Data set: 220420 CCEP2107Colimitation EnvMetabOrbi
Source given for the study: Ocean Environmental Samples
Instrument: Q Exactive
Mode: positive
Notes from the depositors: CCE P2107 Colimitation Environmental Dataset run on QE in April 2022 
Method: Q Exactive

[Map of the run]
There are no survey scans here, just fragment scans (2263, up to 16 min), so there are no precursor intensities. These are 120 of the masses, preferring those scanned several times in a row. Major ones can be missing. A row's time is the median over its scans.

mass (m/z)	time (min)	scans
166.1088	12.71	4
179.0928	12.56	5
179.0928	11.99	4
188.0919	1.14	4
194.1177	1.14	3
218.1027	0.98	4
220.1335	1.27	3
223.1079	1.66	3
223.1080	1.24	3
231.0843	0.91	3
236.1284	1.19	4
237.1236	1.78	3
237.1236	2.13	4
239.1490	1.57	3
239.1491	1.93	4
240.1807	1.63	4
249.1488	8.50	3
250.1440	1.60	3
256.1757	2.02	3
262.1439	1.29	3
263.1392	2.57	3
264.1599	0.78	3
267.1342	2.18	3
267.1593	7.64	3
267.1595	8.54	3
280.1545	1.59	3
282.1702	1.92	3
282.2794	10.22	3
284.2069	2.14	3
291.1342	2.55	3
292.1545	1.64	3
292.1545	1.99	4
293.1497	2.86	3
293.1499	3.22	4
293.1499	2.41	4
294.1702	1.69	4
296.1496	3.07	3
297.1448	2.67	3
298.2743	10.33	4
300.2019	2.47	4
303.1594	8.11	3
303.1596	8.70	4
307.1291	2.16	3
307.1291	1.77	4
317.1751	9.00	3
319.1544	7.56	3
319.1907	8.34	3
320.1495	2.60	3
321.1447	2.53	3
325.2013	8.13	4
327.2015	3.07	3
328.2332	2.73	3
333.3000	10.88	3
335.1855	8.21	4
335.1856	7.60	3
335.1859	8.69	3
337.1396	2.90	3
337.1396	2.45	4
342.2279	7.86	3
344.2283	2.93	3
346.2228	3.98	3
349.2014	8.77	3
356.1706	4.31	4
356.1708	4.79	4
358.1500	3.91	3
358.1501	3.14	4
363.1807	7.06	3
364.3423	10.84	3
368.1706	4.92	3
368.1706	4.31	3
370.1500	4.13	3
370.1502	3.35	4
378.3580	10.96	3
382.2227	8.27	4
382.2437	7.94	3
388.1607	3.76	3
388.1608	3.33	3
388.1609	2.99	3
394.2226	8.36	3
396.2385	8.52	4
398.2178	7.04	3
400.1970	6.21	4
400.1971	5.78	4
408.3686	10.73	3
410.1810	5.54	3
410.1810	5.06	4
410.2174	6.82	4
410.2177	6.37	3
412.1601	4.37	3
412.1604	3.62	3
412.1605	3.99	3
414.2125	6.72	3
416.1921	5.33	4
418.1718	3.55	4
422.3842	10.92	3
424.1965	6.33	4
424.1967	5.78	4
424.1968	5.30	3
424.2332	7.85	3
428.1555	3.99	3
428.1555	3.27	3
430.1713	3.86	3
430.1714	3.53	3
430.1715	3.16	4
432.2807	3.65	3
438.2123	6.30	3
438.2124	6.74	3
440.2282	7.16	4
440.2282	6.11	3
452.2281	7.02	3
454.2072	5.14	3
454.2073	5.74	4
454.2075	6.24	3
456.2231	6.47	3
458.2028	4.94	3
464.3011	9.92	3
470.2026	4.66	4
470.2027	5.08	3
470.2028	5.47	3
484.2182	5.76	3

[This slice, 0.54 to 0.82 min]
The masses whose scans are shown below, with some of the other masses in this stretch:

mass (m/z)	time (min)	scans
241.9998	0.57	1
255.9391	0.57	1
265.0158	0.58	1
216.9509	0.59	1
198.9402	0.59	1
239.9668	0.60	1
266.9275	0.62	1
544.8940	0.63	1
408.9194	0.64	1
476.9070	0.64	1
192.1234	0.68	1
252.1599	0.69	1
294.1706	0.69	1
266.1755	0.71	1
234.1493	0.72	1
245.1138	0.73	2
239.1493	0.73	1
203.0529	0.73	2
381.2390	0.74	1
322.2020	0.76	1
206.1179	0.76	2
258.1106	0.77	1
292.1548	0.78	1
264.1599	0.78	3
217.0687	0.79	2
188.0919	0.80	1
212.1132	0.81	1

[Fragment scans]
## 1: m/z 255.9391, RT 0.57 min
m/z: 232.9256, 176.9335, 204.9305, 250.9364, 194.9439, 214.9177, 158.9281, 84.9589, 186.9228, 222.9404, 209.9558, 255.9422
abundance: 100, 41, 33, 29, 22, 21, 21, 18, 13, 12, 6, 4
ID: Reads as inorganic or metal-containing ion. Estimated probability 0.80.

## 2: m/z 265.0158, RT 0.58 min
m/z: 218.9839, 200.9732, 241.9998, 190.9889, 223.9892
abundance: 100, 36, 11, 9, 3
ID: Reads as metal adduct ion. Estimated probability 0.66.

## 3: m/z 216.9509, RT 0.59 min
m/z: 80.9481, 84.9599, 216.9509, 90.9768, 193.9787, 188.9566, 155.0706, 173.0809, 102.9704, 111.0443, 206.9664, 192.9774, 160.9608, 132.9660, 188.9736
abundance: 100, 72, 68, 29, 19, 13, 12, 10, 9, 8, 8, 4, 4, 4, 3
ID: Reads as inorganic or metal-containing ion. Estimated probability 0.80.

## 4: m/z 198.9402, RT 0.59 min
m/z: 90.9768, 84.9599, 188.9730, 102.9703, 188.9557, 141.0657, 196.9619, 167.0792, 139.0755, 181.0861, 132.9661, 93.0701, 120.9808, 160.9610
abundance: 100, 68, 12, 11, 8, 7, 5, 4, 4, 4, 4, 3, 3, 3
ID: Probably not a sample metabolite as such: calcium adduct ion, CaCH3O9+. Estimated probability 0.65.

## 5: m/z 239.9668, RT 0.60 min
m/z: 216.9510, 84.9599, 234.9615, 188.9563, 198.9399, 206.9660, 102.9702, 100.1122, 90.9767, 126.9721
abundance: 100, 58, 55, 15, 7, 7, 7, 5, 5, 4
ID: Reads as inorganic or metal-containing ion. Estimated probability 0.80.

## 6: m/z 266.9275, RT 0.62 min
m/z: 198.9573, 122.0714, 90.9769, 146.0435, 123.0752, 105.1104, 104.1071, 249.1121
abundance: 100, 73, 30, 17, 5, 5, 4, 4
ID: Reads as inorganic or metal-containing ion. This scan alone may not settle the call. Estimated probability 0.78.

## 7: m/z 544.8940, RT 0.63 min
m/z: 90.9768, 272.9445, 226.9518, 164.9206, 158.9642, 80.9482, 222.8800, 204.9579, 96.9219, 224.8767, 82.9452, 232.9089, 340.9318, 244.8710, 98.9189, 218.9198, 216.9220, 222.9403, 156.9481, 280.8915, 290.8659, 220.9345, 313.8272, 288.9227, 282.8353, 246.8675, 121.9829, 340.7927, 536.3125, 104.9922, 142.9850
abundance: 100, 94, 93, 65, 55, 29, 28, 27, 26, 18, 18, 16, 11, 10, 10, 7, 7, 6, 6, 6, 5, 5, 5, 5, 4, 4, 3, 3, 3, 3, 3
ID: Reads as inorganic or metal-containing ion. Estimated probability 0.80.

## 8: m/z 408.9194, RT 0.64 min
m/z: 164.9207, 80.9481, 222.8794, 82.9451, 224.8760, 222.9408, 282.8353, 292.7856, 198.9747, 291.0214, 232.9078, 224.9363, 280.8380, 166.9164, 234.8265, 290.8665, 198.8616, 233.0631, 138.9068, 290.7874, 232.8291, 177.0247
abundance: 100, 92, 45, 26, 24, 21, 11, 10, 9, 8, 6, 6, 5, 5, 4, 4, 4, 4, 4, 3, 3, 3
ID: Reads as inorganic or metal-containing ion. Estimated probability 0.80.

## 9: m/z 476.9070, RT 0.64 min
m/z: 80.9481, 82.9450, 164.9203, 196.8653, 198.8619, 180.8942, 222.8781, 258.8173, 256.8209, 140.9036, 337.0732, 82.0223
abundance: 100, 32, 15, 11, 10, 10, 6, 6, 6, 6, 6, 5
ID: Reads as inorganic or metal-containing ion. Estimated probability 0.80.

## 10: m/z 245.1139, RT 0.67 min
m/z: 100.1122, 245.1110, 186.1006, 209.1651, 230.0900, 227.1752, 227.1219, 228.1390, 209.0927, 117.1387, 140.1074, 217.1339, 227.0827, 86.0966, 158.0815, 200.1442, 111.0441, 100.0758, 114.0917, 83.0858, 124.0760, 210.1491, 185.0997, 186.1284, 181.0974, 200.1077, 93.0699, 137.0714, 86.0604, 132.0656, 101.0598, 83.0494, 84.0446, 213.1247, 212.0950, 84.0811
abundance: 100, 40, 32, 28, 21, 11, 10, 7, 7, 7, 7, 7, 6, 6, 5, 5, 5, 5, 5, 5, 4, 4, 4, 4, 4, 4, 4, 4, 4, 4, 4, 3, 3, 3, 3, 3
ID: Tentatively palythine, COC1C(=N)CC(O)(CO)CC1=NCC(=O)O (C10H16N2O5, [M+H]+). Estimated probability 0.65.
Assigned peaks:
- 245.1110 precursor
- 230.0900 C9H14N2O5+•
- 209.0927 C10H13N2O3+ (loss of 2 H2O)
- 181.0974 C9H13N2O2+ (loss of CH2O2 + H2O)
- 158.0815 C7H12NO3+ (loss of C3H5NO2)
- 140.1074 C8H14NO+
- 124.0760 C7H10NO+
- 114.0917 C6H12NO+
- 111.0441 C6H7O2+
- 100.1122 C6H14N+
- 100.0758 C5H10NO+
- 86.0966 C5H12N+
- 83.0858 C6H11+
Chance of each structure for C10H16N2O5 [M+H]+:
- 65% palythine, COC1C(=N)CC(O)(CO)CC1=NCC(=O)O
- 35% something else

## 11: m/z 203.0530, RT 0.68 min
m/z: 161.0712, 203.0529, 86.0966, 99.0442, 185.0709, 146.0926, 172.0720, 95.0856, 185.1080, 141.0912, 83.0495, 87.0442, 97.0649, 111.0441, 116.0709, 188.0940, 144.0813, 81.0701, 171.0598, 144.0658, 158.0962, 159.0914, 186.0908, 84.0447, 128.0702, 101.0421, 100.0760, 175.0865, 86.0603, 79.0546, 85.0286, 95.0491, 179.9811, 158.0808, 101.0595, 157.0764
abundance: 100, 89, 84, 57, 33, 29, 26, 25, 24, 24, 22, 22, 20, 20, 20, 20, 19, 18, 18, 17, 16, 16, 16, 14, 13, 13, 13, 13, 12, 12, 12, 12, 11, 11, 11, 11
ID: Small ions: 157.0764 C10H9N2+, 101.0595 C5H9O2+, 95.0491 C6H7O+, 87.0442 C4H7O2+, 84.0447 C4H6NO+, 79.0546 C6H7+. No formula scored well. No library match.

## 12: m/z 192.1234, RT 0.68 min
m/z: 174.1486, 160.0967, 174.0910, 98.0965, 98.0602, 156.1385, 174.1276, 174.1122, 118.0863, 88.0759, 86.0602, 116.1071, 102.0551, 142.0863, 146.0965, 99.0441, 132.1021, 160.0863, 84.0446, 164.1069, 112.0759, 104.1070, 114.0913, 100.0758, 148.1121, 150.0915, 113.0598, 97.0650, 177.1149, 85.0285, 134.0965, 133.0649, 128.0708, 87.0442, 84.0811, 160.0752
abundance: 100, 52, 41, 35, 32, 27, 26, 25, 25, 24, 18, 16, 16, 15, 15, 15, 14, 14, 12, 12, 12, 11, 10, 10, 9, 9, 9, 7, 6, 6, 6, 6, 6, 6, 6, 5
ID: Likely formula C8H17NO4 ([M+H]+, ion C8H18NO4+). Estimated probability 0.94.
Assigned peaks:
- 174.1122 C8H16NO3+ (loss of H2O)
- 160.0967 C7H14NO3+ (loss of CH4O)
- 142.0863 C7H12NO2+
- 132.1021 C6H14NO2+ (loss of C2H4O2)
- 128.0708 C6H10NO2+
- 118.0863 C5H12NO2+ (loss of C3H6O2)
- 116.1071 C6H14NO+ (loss of C2H4O3)
- 114.0913 C6H12NO+ (loss of C2H6O3)
- 113.0598 C6H9O2+
- 112.0759 C6H10NO+
- 104.1070 C5H14NO+ (loss of C3H4O3)
- 102.0551 C4H8NO2+ (loss of C4H10O2)
- 100.0758 C5H10NO+ (loss of C3H8O3)
- 99.0441 C5H7O2+
- 98.0965 C6H12N+ (loss of C2H6O4)
- 98.0602 C5H8NO+
- 97.0650 C6H9O+
- 88.0759 C4H10NO+
- 87.0442 C4H7O2+
- 86.0602 C4H8NO+
- 85.0285 C4H5O2+
- 84.0811 C5H10N+
- 84.0446 C4H6NO+

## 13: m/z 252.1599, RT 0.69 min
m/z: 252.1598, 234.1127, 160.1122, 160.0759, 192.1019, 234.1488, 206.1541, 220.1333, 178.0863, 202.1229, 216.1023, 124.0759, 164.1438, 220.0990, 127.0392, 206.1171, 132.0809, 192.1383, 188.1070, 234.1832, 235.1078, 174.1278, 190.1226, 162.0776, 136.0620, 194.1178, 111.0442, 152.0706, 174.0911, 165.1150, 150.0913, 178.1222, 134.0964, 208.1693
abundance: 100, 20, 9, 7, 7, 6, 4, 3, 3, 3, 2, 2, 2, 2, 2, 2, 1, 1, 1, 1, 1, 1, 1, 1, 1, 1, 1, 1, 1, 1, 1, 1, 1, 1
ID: Likely formula C14H21NO3 ([M+H]+, ion C14H22NO3+). Estimated probability 0.72.
Assigned peaks:
- 252.1598 precursor
- 234.1488 C14H20NO2+ (loss of H2O)
- 220.1333 C13H18NO2+ (loss of CH4O)
- 206.1541 C13H20NO+ (loss of CH2O2)
- 206.1171 C12H16NO2+ (loss of C2H6O)
- 202.1229 C13H16NO+
- 194.1178 C11H16NO2+ (loss of C3H6O)
- 192.1383 C12H18NO+ (loss of C2H4O2)
- 192.1019 C11H14NO2+ (loss of C3H8O)
- 190.1226 C12H16NO+ (loss of C2H6O2)
- 188.1070 C12H14NO+
- 178.0863 C10H12NO2+ (loss of C4H10O)
- 174.1278 C12H16N+ (loss of C2H6O3)
- 164.1438 C11H18N+ (loss of C3H4O3)
- 160.1122 C11H14N+ (loss of C3H8O3)
- 132.0809 C9H10N+
- 127.0392 C6H7O3+
- 124.0759 C7H10NO+

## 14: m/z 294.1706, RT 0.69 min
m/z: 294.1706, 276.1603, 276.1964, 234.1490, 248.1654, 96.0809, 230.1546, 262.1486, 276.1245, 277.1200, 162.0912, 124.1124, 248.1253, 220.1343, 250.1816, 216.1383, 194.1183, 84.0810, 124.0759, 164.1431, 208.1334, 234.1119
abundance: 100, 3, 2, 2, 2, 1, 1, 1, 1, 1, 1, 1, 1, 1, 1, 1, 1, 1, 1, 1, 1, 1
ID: Best ion formula, uncertain: C16H24NO4+. This scan alone may not settle the call. Estimated probability 0.80.
Assigned peaks:
- 294.1706 precursor
- 276.1603 C16H22NO3+ (loss of H2O)
- 248.1654 C15H22NO2+ (loss of CH2O2)
- 234.1490 C14H20NO2+ (loss of C2H4O2)
- 234.1119 C13H16NO3+ (loss of C3H8O)
- 230.1546 C15H20NO+ (loss of CH2O2 + H2O)
- 220.1343 C13H18NO2+ (loss of C3H6O2)
- 216.1383 C14H18NO+ (loss of C2H6O3)
- 208.1334 C12H18NO2+ (loss of C4H6O2)
- 194.1183 C11H16NO2+
- 164.1431 C11H18N+
- 162.0912 C10H12NO+
- 124.1124 C8H14N+
- 124.0759 C7H10NO+
- 96.0809 C6H10N+
- 84.0810 C5H10N+

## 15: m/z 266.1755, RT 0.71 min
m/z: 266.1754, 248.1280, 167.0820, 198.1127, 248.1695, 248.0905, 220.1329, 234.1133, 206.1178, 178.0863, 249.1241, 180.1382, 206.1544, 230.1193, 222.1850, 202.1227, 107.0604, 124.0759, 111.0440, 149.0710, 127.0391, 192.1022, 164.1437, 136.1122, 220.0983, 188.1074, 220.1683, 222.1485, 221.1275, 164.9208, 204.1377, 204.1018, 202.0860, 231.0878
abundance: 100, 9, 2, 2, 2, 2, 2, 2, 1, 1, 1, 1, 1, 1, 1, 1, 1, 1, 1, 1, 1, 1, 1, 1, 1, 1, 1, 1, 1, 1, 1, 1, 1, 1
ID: Best ion formula, uncertain: C15H24NO3+. This scan alone may not settle the call.

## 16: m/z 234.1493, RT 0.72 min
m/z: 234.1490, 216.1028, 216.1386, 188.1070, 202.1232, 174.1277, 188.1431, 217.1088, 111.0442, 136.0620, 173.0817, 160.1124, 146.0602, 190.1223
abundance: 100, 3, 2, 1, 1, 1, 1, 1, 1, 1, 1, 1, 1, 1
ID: Ion formula C14H20NO2+; adduct and structure open. Estimated probability 0.93.
Assigned peaks:
- 234.1490 precursor
- 216.1386 C14H18NO+ (loss of H2O)
- 202.1232 C13H16NO+ (loss of CH4O)
- 190.1223 C12H16NO+ (loss of C2H4O)
- 188.1431 C13H18N+ (loss of CH2O2)
- 188.1070 C12H14NO+ (loss of C2H6O)
- 174.1277 C12H16N+ (loss of C2H4O2)
- 160.1124 C11H14N+ (loss of C3H6O2)
- 146.0602 C9H8NO+ (loss of C5H12O)
- 111.0442 C6H7O2+

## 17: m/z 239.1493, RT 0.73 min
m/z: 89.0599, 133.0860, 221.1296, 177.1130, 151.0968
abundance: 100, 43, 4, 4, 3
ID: Likely pentaethylene glycol, OCCOCCOCCOCCOCCO (C10H22O6, [M+H]+). Estimated probability 0.85. Likely class: Organooxygen compounds.
Assigned peaks:
- 133.0860 C6H13O3+ (*CCOCCOCCO)
- 89.0599 C4H9O2+ (*CCOCCO)
Chance of each structure for C10H22O6 [M+H]+:
- 85% pentaethylene glycol, OCCOCCOCCOCCOCCO
- 15% something else

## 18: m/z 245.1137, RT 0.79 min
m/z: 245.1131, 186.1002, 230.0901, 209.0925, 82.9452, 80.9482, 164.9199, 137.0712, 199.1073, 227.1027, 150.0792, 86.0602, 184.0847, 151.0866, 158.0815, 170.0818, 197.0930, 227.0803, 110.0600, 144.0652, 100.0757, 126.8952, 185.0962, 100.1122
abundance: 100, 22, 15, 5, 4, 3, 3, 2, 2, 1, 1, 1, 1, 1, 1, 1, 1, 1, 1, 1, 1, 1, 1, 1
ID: Likely Palythine, COC1=C(NCC(=O)O)CC(O)(CO)CC1=N (C10H16N2O5, [M+H]+). Estimated probability 0.77.
Assigned peaks:
- 245.1131 precursor
- 230.0901 C9H14N2O5+•
- 227.1027 C10H15N2O4+ (loss of H2O)
- 209.0925 C10H13N2O3+ (loss of 2 H2O)
- 199.1073 C9H15N2O3+ (loss of CH2O2)
- 197.0930 C9H13N2O3+ (loss of CH4O2)
- 170.0818 C8H12NO3+ (*C1=C(OC)C(=N)CC(O)(CO)C1)
- 158.0815 C7H12NO3+ (loss of C3H5NO2)
- 151.0866 C8H11N2O+ (loss of C2H6O4)
- 137.0712 C7H9N2O+
- 86.0602 C4H8NO+
Chance of each structure for C10H16N2O5 [M+H]+:
- 77% Palythine, COC1=C(NCC(=O)O)CC(O)(CO)CC1=N
- 23% something else

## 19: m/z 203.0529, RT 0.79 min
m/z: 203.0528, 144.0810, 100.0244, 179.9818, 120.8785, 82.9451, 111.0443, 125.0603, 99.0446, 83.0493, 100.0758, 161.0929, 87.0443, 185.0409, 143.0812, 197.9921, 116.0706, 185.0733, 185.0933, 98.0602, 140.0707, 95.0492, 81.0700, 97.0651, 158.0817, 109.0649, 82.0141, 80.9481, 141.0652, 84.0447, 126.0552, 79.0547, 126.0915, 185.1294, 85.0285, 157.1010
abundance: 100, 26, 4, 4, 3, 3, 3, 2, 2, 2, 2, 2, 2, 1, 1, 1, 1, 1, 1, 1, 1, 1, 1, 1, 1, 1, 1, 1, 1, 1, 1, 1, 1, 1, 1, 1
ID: Best ion formula, uncertain: C6H12NaO6+. This scan alone may not settle the call.

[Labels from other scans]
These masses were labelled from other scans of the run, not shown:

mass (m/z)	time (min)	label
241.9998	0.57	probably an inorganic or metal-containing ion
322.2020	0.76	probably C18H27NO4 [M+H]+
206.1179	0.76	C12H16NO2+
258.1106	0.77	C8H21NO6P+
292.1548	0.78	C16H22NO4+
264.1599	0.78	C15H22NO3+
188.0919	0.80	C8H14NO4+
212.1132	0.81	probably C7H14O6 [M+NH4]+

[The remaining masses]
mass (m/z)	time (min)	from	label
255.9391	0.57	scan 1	probably an inorganic or metal-containing ion
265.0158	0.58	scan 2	probably a metal adduct ion
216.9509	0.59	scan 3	probably an inorganic or metal-containing ion
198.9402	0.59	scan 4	probably a calcium adduct ion
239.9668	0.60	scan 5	probably an inorganic or metal-containing ion
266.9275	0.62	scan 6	probably an inorganic or metal-containing ion
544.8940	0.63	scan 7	probably an inorganic or metal-containing ion
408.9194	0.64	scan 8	probably an inorganic or metal-containing ion
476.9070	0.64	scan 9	probably an inorganic or metal-containing ion
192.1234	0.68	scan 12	probably C8H17NO4 [M+H]+
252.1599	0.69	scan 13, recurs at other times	probably C14H21NO3 [M+H]+ (perhaps background, or a peak's tail)
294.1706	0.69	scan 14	tentatively C16H24NO4+
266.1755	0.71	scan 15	tentatively C15H24NO3+
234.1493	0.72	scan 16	C14H20NO2+
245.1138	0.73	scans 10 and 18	likely Palythine, C10H16N2O5 [M+H]+
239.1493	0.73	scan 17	likely pentaethylene glycol, C10H22O6 [M+H]+, usually a lab contaminant
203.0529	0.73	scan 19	tentatively C6H12NaO6+
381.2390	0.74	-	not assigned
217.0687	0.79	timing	probably [M+Na]+ of the molecule that gives 212.1132 (C7H14O6)

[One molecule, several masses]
- At 0.81 min, 2 masses probably come from one molecule, C7H14O6: 212.1132 [M+NH4]+ and 217.0687 [M+Na]+.